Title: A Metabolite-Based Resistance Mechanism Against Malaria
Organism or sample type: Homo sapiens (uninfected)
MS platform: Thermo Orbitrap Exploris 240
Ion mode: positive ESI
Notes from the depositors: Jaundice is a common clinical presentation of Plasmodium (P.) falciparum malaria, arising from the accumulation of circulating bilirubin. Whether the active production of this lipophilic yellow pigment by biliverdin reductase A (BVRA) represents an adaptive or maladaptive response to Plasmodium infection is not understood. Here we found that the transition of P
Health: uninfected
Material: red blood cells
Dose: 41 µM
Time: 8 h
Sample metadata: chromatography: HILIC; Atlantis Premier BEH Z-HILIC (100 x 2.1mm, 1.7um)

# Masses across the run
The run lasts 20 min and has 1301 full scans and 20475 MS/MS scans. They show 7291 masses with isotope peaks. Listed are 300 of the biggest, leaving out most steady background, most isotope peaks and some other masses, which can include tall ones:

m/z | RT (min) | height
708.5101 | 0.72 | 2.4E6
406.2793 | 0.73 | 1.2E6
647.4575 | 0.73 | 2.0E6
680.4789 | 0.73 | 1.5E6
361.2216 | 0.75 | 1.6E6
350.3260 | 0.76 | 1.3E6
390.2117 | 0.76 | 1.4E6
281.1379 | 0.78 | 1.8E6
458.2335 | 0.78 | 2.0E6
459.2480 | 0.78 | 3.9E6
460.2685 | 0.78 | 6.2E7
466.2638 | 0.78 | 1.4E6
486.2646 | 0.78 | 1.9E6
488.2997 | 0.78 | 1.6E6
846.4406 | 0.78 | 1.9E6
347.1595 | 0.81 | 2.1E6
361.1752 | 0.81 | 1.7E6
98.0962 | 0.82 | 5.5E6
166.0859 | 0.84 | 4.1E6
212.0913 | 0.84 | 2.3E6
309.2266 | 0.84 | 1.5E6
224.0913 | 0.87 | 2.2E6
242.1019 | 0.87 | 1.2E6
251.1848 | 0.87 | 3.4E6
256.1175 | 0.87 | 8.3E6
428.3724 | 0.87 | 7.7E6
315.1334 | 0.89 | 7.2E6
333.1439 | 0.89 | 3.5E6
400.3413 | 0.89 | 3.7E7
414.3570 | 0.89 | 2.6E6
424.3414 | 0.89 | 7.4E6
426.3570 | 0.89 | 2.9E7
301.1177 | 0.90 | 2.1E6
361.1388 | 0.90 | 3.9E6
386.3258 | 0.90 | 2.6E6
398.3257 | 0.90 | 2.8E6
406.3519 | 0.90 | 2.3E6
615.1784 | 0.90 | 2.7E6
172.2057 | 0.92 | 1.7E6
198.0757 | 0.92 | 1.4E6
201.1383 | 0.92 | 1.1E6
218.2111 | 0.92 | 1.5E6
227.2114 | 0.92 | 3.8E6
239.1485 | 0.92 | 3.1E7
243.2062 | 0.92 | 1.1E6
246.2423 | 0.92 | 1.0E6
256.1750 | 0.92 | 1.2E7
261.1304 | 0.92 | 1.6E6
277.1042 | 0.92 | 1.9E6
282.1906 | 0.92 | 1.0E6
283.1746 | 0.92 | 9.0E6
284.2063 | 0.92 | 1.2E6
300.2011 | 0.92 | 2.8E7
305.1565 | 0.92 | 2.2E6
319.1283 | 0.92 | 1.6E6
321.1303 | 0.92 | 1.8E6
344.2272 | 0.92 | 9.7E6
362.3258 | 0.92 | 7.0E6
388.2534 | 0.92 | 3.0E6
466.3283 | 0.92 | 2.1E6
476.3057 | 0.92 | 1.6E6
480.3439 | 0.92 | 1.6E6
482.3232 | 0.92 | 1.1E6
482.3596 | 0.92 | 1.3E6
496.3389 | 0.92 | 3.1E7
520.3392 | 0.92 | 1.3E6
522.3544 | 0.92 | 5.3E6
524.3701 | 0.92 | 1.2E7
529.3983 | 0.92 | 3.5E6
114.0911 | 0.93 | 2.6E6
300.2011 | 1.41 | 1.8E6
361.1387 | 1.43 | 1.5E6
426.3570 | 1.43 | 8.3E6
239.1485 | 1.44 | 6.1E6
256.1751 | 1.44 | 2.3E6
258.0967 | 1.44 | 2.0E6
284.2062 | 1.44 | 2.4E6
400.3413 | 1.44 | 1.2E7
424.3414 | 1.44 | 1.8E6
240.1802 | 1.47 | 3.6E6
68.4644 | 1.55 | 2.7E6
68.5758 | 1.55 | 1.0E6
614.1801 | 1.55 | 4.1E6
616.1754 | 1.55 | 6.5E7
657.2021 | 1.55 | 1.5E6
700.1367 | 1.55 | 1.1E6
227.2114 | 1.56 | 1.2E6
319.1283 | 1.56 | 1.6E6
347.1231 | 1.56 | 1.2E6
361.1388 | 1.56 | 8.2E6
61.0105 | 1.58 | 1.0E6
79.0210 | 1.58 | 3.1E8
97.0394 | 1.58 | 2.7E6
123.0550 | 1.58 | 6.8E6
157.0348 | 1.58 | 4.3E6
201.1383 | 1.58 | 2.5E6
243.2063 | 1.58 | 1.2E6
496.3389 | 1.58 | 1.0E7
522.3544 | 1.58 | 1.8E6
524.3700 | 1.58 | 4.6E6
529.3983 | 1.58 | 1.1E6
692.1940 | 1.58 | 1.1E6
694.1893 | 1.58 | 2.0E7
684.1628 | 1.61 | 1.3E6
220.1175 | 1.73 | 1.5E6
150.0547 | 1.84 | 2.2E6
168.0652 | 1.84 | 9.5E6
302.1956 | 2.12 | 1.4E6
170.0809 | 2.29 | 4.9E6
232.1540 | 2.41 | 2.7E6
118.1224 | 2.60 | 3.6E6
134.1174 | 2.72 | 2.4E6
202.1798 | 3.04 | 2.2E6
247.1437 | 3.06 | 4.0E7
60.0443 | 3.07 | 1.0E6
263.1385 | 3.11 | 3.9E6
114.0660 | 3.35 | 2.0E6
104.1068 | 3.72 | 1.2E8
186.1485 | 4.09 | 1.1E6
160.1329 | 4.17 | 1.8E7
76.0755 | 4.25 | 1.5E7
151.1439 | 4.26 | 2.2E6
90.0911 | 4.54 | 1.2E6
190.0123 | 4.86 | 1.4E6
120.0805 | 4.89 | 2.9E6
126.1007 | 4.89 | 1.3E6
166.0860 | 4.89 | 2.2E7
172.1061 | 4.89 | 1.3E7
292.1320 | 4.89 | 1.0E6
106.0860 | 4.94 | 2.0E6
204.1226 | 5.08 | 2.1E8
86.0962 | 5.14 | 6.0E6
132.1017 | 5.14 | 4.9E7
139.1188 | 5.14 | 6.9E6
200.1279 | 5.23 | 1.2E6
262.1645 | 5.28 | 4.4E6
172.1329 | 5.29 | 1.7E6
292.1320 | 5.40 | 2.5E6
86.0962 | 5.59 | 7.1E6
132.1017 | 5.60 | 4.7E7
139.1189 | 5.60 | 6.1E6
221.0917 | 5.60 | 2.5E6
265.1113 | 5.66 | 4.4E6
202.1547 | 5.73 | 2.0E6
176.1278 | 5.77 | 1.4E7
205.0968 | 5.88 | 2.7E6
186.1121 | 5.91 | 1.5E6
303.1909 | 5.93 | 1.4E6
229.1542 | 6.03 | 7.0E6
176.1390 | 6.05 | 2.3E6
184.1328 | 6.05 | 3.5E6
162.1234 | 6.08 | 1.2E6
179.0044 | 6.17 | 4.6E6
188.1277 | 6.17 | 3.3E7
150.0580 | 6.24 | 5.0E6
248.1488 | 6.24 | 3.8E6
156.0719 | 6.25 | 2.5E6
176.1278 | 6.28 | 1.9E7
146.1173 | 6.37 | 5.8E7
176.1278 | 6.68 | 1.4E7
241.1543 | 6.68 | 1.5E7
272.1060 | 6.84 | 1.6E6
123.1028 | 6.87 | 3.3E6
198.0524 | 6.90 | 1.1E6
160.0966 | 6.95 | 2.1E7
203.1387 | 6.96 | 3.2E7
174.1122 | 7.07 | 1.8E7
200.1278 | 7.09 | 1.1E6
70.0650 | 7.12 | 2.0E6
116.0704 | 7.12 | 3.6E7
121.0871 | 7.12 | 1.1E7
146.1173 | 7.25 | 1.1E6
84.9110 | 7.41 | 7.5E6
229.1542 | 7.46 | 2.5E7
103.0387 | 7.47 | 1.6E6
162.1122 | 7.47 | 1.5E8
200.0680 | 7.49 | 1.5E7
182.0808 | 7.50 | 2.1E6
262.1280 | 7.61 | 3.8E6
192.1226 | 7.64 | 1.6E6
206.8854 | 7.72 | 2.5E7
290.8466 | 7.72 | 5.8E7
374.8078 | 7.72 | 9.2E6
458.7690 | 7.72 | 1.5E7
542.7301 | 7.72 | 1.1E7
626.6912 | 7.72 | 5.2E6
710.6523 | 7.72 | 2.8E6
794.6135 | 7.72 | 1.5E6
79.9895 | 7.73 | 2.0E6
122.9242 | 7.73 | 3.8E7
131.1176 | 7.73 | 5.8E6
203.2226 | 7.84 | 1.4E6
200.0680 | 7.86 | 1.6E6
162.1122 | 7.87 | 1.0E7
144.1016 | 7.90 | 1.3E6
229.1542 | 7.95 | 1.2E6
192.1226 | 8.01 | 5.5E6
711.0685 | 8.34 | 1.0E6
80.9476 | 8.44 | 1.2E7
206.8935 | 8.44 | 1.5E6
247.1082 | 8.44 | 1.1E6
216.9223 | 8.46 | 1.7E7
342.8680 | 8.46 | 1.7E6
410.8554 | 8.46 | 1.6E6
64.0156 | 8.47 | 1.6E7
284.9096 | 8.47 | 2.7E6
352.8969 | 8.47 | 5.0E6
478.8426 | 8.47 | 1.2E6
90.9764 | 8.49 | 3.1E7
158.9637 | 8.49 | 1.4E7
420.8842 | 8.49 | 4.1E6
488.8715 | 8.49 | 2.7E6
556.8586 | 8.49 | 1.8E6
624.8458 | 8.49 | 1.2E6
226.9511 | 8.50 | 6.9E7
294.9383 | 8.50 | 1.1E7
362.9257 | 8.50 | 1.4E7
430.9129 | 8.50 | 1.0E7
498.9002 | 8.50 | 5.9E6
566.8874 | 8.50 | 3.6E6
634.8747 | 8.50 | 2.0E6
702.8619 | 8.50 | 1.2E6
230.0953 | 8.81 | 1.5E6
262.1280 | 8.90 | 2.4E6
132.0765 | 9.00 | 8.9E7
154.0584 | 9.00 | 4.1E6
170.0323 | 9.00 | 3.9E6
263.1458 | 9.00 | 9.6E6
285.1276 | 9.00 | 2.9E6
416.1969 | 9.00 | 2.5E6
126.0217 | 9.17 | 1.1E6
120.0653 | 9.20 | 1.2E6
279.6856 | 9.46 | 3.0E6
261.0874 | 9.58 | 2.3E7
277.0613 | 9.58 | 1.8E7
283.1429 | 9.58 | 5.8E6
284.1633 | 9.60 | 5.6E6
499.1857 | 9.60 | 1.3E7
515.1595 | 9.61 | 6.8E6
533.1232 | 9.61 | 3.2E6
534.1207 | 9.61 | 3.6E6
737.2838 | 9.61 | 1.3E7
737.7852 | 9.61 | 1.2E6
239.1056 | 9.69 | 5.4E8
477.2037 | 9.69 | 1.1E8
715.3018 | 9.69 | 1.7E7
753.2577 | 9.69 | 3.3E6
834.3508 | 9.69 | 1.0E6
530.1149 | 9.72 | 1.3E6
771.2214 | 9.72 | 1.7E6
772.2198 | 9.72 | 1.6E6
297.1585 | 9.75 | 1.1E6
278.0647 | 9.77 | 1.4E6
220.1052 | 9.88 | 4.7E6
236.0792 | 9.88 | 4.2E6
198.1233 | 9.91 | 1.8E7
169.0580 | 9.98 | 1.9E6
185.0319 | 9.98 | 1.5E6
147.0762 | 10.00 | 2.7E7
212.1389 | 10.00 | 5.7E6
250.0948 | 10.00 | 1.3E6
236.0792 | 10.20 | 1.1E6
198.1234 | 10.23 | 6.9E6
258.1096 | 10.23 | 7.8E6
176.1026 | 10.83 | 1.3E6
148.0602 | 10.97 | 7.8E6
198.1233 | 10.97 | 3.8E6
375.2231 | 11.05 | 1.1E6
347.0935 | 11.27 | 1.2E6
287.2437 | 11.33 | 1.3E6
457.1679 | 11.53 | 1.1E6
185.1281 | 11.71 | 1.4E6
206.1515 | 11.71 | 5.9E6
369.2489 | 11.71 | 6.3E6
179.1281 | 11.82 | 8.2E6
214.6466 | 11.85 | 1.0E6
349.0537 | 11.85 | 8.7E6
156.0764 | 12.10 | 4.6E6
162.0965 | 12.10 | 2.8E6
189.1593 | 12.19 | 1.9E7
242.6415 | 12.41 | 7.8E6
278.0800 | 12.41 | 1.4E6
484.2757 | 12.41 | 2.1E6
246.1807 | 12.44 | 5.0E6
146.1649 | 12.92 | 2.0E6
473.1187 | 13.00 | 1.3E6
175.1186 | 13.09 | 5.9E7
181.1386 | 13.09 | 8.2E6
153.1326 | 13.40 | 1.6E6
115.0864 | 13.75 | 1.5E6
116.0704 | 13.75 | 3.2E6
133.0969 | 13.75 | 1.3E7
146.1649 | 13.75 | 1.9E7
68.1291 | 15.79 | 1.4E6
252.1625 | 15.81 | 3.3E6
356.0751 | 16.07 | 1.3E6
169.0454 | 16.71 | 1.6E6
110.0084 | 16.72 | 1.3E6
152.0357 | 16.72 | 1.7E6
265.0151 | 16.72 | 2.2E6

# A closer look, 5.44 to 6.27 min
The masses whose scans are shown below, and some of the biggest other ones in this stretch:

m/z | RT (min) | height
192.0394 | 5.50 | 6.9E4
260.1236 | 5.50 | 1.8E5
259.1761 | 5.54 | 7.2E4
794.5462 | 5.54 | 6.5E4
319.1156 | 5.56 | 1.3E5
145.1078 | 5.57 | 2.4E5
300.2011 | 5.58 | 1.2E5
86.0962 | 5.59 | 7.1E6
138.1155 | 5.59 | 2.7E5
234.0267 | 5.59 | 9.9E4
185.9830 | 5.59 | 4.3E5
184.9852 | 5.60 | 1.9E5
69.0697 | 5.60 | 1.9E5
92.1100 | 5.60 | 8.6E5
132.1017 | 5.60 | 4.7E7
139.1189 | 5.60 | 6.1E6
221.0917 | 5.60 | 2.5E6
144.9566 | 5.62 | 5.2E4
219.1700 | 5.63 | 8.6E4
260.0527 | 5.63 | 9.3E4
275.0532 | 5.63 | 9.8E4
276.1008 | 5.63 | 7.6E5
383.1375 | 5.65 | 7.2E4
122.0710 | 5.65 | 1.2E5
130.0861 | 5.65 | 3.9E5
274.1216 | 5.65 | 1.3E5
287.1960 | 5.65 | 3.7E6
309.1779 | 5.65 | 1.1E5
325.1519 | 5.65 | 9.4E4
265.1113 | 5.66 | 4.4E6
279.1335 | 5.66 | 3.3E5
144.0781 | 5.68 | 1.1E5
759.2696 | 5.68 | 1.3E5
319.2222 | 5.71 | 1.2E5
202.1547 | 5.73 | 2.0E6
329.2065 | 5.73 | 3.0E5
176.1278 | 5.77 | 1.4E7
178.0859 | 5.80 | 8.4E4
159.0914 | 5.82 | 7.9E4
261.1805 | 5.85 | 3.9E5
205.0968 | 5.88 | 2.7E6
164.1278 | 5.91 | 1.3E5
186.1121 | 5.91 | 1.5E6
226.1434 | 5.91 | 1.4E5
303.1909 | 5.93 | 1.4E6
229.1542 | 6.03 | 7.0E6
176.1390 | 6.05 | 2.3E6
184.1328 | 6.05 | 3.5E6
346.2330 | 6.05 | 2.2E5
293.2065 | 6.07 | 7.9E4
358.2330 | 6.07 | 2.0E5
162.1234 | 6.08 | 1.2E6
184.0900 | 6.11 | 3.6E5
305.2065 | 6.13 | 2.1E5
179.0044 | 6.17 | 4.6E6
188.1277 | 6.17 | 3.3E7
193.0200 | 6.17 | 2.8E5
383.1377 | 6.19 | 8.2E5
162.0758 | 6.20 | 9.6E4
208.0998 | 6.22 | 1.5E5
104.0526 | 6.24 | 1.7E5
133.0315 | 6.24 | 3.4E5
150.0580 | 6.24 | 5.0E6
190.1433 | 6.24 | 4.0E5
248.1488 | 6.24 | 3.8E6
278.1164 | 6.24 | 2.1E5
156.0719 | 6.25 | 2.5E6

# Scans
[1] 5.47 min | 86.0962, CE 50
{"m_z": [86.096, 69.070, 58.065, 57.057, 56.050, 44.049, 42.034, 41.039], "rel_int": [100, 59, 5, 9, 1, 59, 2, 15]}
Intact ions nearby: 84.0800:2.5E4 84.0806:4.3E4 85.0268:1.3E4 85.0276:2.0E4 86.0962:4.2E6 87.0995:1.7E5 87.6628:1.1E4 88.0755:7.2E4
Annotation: The ion is C5H12N+. May be an in-source fragment. Confidence 1.00.
Peaks:
  41.039: C3H5+ loss of C2H7N
  44.049: C2H6N+ loss of C3H6
  58.065: C3H8N+ loss of C2H4
  69.070: C5H9+ loss of NH3
  86.096: C5H12N+ (precursor)

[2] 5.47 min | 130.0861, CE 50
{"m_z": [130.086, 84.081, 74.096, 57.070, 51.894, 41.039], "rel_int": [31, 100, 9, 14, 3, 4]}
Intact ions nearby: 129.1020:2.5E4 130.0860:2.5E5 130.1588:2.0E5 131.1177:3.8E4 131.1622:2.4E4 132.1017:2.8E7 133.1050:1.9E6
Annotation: Ion C6H12NO2+, likely [M+H]+ of C6H11NO2; structure open. Confidence 0.91.
Peaks:
  41.039: C3H5+ loss of C3H7NO2
  57.070: C4H9+ loss of C2H3NO2
  74.096: C4H12N+ loss of C2O2
  84.081: C5H10N+ loss of CH2O2
  130.086: C6H12NO2+ (precursor)
Candidates for C6H11NO2 [M+H]+, with the chance of each:
  cycloleucine, NC1(C(=O)O)CCCC1 0.37
  none of these 0.63

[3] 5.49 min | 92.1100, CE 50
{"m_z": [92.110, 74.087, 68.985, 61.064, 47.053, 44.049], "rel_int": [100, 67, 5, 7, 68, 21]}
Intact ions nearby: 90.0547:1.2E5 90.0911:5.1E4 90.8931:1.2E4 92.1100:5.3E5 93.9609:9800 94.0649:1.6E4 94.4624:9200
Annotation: Precursor loses C2H7N to 47.053.

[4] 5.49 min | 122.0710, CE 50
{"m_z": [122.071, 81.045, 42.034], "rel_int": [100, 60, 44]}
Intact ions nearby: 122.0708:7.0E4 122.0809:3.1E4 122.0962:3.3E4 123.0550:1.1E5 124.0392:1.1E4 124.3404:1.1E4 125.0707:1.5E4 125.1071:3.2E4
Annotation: The ion is C6H8N3+. Confidence 0.99.
Peaks:
  42.034: C2H4N+ loss of C4H4N2
  81.045: C4H5N2+ loss of C2H3N
  122.071: C6H8N3+ (precursor)

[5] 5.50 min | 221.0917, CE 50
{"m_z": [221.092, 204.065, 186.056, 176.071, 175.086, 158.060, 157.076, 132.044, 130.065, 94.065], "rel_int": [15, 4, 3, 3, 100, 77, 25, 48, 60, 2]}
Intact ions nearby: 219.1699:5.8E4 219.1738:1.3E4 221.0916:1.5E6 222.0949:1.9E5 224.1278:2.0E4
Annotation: Tentatively Oxindolylalanine, NC(CC1C(=O)Nc2ccccc21)C(=O)O (C11H12N2O3, [M+H]+). Confidence 0.64.
Peaks:
  130.065: C9H8N+ loss of C2H5NO3
  132.044: C8H6NO+ loss of C3H7NO2
  157.076: C10H9N2+ loss of CH2O2 + H2O
  158.060: C10H8NO+ loss of CH5NO2
  175.086: C10H11N2O+ loss of CH2O2
  221.092: C11H13N2O3+ (precursor)
Candidates for C11H12N2O3 [M+H]+, with the chance of each:
  Oxindolylalanine, NC(CC1C(=O)Nc2ccccc21)C(=O)O 0.64
  O=C(O)C1CC2c3ccccc3NOC2N1 0.04
  2-(3-amino-2-oxo-3,4-dihydro-1H-quinolin-4-yl)acetic acid, NC1C(=O)Nc2ccccc2C1CC(=O)O 0.04
  O=C(O)C1CC2(O)c3ccccc3NC2N1 0.03
  none of these 0.25

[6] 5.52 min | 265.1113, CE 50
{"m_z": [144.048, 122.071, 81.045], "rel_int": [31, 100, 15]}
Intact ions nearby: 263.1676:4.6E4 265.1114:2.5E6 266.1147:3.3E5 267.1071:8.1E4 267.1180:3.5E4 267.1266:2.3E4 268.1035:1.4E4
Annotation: Putatively Thiamine (C12H17N4OS, [M]+): Cc1ncc(C[n+]2csc(CCO)c2C)c(=N)[nH]1.
Peaks:
  81.045: C4H5N2+ loss of C8H12N2OS
  122.071: C6H8N3+ loss of C6H9NOS
  144.048: C6H10NOS+ loss of C6H7N3

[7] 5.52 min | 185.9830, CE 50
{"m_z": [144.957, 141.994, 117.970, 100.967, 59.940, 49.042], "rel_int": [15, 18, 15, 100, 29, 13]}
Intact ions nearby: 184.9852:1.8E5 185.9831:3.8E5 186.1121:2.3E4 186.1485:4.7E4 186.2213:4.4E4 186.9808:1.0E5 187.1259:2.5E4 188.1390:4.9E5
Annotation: Reads as inorganic or metal-containing ion. Confidence 0.80.

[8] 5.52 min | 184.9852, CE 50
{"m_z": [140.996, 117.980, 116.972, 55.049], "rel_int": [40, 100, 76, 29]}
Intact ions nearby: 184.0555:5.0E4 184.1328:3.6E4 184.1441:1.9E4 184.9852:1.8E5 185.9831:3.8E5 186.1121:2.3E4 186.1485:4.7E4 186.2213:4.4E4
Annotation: Reads as inorganic or metal-containing ion. Confidence 0.65.

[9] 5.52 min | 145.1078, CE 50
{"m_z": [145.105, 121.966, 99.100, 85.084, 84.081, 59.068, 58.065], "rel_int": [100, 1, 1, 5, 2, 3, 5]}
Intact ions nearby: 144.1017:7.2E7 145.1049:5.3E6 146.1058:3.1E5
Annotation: Unknown.

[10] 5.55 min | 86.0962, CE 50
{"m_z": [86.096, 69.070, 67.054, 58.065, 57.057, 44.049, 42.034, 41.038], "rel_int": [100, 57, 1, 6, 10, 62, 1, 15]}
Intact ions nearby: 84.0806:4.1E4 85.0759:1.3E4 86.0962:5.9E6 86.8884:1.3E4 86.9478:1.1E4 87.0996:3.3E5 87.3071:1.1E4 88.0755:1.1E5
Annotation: The ion is C5H12N+. May be an in-source fragment. Confidence 1.00.
Peaks:
  41.038: C3H5+ loss of C2H7N
  44.049: C2H6N+ loss of C3H6
  58.065: C3H8N+ loss of C2H4
  69.070: C5H9+ loss of NH3
  86.096: C5H12N+ (precursor)

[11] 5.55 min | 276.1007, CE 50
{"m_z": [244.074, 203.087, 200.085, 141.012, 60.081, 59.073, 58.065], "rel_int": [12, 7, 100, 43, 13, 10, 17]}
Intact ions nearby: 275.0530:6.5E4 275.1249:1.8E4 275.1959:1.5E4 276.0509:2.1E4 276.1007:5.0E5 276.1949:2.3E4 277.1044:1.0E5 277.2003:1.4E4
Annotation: Best formula C10H17N3O4S as [M+H]+; not identified further.
Peaks:
  58.065: C3H8N+
  60.081: C3H10N+
  141.012: C5H5N2OS+ loss of C5H13NO3
  200.085: C8H14N3OS+ loss of C2H4O3
  244.074: C9H14N3O3S+ loss of CH4O

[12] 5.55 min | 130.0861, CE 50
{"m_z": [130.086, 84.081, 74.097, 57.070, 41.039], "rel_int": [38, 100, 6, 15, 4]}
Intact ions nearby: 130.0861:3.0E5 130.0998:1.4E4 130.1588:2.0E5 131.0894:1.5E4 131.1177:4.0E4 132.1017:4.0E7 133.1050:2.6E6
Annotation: Ion C6H12NO2+, likely [M+H]+ of C6H11NO2; structure open. Confidence 1.00.
Peaks:
  57.070: C4H9+ loss of C2H3NO2
  74.097: C4H12N+ loss of C2O2
  84.081: C5H10N+ loss of CH2O2
  130.086: C6H12NO2+ (precursor)

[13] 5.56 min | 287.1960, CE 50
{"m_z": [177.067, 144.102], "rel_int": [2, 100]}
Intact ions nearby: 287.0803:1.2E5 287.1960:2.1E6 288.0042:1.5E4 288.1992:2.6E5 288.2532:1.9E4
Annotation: The ion is C14H27N2O4+. Confidence 0.95.
Peaks:
  144.102: C7H14NO2+ loss of C7H13NO2

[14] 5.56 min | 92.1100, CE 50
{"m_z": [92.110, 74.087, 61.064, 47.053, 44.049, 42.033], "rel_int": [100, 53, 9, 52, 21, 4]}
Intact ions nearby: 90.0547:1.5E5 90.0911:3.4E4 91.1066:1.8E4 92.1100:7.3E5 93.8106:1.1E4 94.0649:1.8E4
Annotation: Precursor loses C2H7N to 47.053.

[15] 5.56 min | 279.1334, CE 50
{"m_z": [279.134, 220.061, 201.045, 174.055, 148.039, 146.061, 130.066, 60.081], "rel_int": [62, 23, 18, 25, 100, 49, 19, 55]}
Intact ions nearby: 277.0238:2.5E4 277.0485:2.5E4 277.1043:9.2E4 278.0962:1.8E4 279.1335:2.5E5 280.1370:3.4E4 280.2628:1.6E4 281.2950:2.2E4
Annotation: Tentative composition C14H19N2O4+. Confidence 0.83.
Peaks:
  60.081: C3H10N+
  130.066: C9H8N+ loss of C5H11NO4
  146.061: C9H8NO+ loss of C5H11NO3
  148.039: C8H6NO2+ loss of C6H13NO2
  174.055: C10H8NO2+ loss of C4H11NO2
  220.061: C11H10NO4+ loss of C3H9N
  279.134: C14H19N2O4+ (precursor)

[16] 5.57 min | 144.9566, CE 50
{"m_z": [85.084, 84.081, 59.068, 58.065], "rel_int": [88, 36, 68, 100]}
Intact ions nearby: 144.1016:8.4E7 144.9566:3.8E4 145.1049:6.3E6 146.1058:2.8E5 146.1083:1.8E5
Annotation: Reads as inorganic or metal-containing ion. This scan alone may not settle the call. Confidence 0.78. The spectrum may be mixed.

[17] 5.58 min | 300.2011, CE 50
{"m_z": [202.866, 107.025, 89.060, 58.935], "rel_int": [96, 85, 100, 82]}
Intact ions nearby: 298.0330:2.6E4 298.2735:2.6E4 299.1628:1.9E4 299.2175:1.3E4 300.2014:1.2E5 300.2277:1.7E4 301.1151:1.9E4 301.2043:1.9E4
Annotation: Tentative composition C12H30NO7+. Another ion of the same compound would help confirm this. Much of the strong signal is not assigned to this ion.

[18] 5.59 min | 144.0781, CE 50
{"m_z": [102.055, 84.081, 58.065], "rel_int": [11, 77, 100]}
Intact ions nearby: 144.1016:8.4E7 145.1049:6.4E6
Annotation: The ion is C8H11NNa+. Another ion of the same compound would help confirm this. Confidence 0.91.
Peaks:
  58.065: C3H8N+ loss of C5H3Na
  84.081: C5H10N+ loss of C3HNa

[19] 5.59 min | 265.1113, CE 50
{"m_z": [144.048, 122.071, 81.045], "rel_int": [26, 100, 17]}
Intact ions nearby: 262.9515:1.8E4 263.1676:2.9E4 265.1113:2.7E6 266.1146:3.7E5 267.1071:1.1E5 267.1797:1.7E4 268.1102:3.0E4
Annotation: The ion is C12H17N4OS+. Confidence 1.00. Class: Diazines.
Peaks:
  81.045: C4H5N2+ loss of C8H12N2OS
  122.071: C6H8N3+ loss of C6H9NOS
  144.048: C6H10NOS+ loss of C6H7N3

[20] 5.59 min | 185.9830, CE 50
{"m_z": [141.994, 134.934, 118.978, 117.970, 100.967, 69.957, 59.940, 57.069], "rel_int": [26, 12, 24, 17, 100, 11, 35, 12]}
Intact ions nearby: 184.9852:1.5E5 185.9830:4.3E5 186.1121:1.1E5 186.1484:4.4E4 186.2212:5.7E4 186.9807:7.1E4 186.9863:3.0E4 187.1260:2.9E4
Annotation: Reads as inorganic or metal-containing ion. Confidence 0.80.

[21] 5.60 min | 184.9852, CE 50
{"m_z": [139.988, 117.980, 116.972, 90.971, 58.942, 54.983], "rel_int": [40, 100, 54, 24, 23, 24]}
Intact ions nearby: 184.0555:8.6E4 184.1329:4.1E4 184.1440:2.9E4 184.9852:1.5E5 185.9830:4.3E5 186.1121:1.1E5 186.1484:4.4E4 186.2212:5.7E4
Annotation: Reads as inorganic or metal-containing ion. Confidence 0.80.

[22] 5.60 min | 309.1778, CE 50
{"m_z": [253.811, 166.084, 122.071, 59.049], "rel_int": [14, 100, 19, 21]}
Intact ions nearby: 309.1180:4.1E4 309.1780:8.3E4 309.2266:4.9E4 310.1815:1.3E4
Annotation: Appears at about the same time as scan 13, and the two masses fit one molecule, C14H26N2O4, as [M+H]+ there and [M+Na]+ here. So this ion is probably C14H26N2NaO4+.
Peaks:
  59.049: C3H7O+
  166.084: C7H13NNaO2+ loss of C7H13NO2

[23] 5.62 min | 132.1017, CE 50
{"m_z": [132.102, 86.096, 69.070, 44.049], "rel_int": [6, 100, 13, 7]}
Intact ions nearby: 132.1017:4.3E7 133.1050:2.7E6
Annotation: Likely Leucine, CC(C)CC(N)C(=O)O or a close isomer (C6H13NO2, [M+H]+). Confidence 0.78.
Peaks:
  44.049: C2H6N+ loss of C4H8O2
  69.070: C5H9+ loss of CH5NO2
  86.096: C5H12N+ loss of CH2O2
  132.102: C6H14NO2+ (precursor)
Candidates for C6H13NO2 [M+H]+, with the chance of each:
  Leucine, CC(C)CC(N)C(=O)O 0.41
  none of these 0.59

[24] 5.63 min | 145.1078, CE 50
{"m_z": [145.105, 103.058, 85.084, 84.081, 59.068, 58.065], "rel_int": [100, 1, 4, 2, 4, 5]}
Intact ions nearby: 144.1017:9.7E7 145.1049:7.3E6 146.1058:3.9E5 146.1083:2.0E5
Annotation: Unknown.

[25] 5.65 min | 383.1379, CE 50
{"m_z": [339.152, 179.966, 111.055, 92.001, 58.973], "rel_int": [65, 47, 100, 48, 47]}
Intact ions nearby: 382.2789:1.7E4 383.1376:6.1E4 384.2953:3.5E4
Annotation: Tentative composition C16H23N4O5S+. This scan alone may not settle the call.

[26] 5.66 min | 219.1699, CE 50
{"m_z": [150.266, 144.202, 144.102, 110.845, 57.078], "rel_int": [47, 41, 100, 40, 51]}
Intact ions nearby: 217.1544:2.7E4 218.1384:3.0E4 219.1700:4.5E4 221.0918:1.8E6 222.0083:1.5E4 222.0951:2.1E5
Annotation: Tentative composition C10H23N2O3+. Much of the strong signal is not assigned to this ion.

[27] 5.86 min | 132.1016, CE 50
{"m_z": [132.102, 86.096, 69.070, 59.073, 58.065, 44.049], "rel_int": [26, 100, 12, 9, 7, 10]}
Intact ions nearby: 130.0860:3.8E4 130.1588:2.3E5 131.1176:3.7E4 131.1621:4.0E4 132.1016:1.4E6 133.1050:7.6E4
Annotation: Likely Leucine, CC(C)CC(N)C(=O)O or a close isomer (C6H13NO2, [M+H]+). Confidence 0.81.
Peaks:
  44.049: C2H6N+ loss of C4H8O2
  58.065: C3H8N+ loss of C3H6O2
  69.070: C5H9+ loss of CH5NO2
  86.096: C5H12N+ loss of CH2O2
  132.102: C6H14NO2+ (precursor)

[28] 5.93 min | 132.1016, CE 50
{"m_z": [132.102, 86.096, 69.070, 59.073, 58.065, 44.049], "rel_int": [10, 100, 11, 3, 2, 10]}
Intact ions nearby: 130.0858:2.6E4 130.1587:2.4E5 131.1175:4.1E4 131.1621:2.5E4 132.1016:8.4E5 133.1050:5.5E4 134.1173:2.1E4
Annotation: Likely Leucine, CC(C)CC(N)C(=O)O or a close isomer (C6H13NO2, [M+H]+). Confidence 0.82.
Peaks:
  44.049: C2H6N+ loss of C4H8O2
  69.070: C5H9+ loss of CH5NO2
  86.096: C5H12N+ loss of CH2O2
  132.102: C6H14NO2+ (precursor)

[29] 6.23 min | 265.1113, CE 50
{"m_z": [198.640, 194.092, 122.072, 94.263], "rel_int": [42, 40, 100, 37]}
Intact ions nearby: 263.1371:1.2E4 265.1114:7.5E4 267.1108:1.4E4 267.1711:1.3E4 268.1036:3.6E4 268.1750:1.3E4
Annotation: The ion is C12H17N4OS+. This scan alone may not settle the call. Much of the strong signal is not assigned to this ion.

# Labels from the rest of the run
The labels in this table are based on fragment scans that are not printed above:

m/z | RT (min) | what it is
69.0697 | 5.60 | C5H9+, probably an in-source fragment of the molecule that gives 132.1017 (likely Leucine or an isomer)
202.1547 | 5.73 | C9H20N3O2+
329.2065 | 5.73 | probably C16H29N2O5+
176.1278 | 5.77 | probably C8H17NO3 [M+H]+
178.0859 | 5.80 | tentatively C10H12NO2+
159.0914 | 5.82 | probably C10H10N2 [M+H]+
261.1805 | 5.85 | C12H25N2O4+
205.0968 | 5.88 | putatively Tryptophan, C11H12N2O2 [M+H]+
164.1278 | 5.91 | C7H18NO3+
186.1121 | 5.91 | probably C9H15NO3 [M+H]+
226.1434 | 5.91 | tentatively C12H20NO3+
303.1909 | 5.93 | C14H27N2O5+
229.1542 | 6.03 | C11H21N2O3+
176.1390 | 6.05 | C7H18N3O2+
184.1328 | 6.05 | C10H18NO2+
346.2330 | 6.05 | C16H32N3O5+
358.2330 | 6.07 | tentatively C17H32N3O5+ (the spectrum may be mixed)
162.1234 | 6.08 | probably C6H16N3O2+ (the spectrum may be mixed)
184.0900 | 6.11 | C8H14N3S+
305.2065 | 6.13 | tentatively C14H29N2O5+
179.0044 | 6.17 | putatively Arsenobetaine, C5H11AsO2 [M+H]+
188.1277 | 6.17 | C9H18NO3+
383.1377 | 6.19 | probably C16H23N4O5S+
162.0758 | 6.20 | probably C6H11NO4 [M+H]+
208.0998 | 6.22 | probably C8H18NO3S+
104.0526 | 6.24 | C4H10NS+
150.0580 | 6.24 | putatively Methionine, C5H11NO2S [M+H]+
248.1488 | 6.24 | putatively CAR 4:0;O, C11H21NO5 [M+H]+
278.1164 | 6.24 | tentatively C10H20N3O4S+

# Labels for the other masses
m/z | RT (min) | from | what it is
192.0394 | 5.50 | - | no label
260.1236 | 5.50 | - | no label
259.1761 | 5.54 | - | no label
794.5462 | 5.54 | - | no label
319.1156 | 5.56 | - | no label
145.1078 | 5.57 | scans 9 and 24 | no label
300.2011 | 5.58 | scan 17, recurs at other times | tentatively C12H30NO7+ (the spectrum may be mixed) (perhaps background, or a peak's tail)
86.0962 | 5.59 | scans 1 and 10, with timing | C5H12N+, probably an in-source fragment of the molecule that gives 132.1017 (likely Leucine or an isomer)
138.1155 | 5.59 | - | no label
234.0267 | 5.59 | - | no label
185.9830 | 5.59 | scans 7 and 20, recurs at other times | probably an inorganic or metal-containing ion (perhaps background, or a peak's tail)
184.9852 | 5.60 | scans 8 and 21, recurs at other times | probably an inorganic or metal-containing ion (perhaps background, or a peak's tail)
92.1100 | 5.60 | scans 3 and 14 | no label
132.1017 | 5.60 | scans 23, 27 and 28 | likely Leucine or an isomer, C6H13NO2 [M+H]+
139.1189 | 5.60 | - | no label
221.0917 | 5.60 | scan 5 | tentatively Oxindolylalanine, C11H12N2O3 [M+H]+
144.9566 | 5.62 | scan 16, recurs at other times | probably an inorganic or metal-containing ion (perhaps background, or a peak's tail)
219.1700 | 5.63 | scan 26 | tentatively C10H23N2O3+ (the spectrum may be mixed)
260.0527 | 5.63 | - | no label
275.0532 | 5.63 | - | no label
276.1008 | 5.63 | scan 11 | probably C10H17N3O4S [M+H]+
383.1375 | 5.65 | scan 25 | tentatively C16H23N4O5S+
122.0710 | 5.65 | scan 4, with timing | C6H8N3+, probably an in-source fragment of the molecule that gives 265.1113 (putatively Thiamine)
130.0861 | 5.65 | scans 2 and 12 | probably C6H11NO2 [M+H]+
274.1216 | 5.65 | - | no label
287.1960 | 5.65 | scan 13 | C14H27N2O4+, which with 309.1779 and 325.1519 fits [M+H]+ of C14H26N2O4
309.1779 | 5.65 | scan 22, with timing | probably [M+Na]+ of the molecule that gives 287.1960 (C14H26N2O4)
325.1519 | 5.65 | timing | probably [M+K]+ of the molecule that gives 287.1960 (C14H26N2O4)
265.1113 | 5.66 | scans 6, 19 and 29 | putatively Thiamine, C12H17N4OS [M]+
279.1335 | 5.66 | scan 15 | tentatively C14H19N2O4+
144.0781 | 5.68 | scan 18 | probably C8H11NNa+
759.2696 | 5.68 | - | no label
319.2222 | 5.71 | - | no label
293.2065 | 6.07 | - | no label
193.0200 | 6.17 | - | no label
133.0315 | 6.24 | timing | probably [M+H-NH3]+ of the molecule that gives 150.0580 (putatively Methionine)
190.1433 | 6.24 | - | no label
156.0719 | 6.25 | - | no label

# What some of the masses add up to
- At 5.60 min, 3 masses probably come from one molecule, likely Leucine or an isomer (C6H13NO2): 132.1017 [M+H]+, 69.0697 fragment and 86.0962 fragment.
- At 5.65 min, 3 masses probably come from one molecule, C14H26N2O4: 287.1960 [M+H]+, 309.1779 [M+Na]+ and 325.1519 [M+K]+.
- At 5.66 min, 2 masses probably come from one molecule, putatively Thiamine (C12H17N4OS): 265.1113 [M]+ and 122.0710 fragment.
- At 6.24 min, 2 masses probably come from one molecule, putatively Methionine (C5H11NO2S): 150.0580 [M+H]+ and 133.0315 [M+H-NH3]+.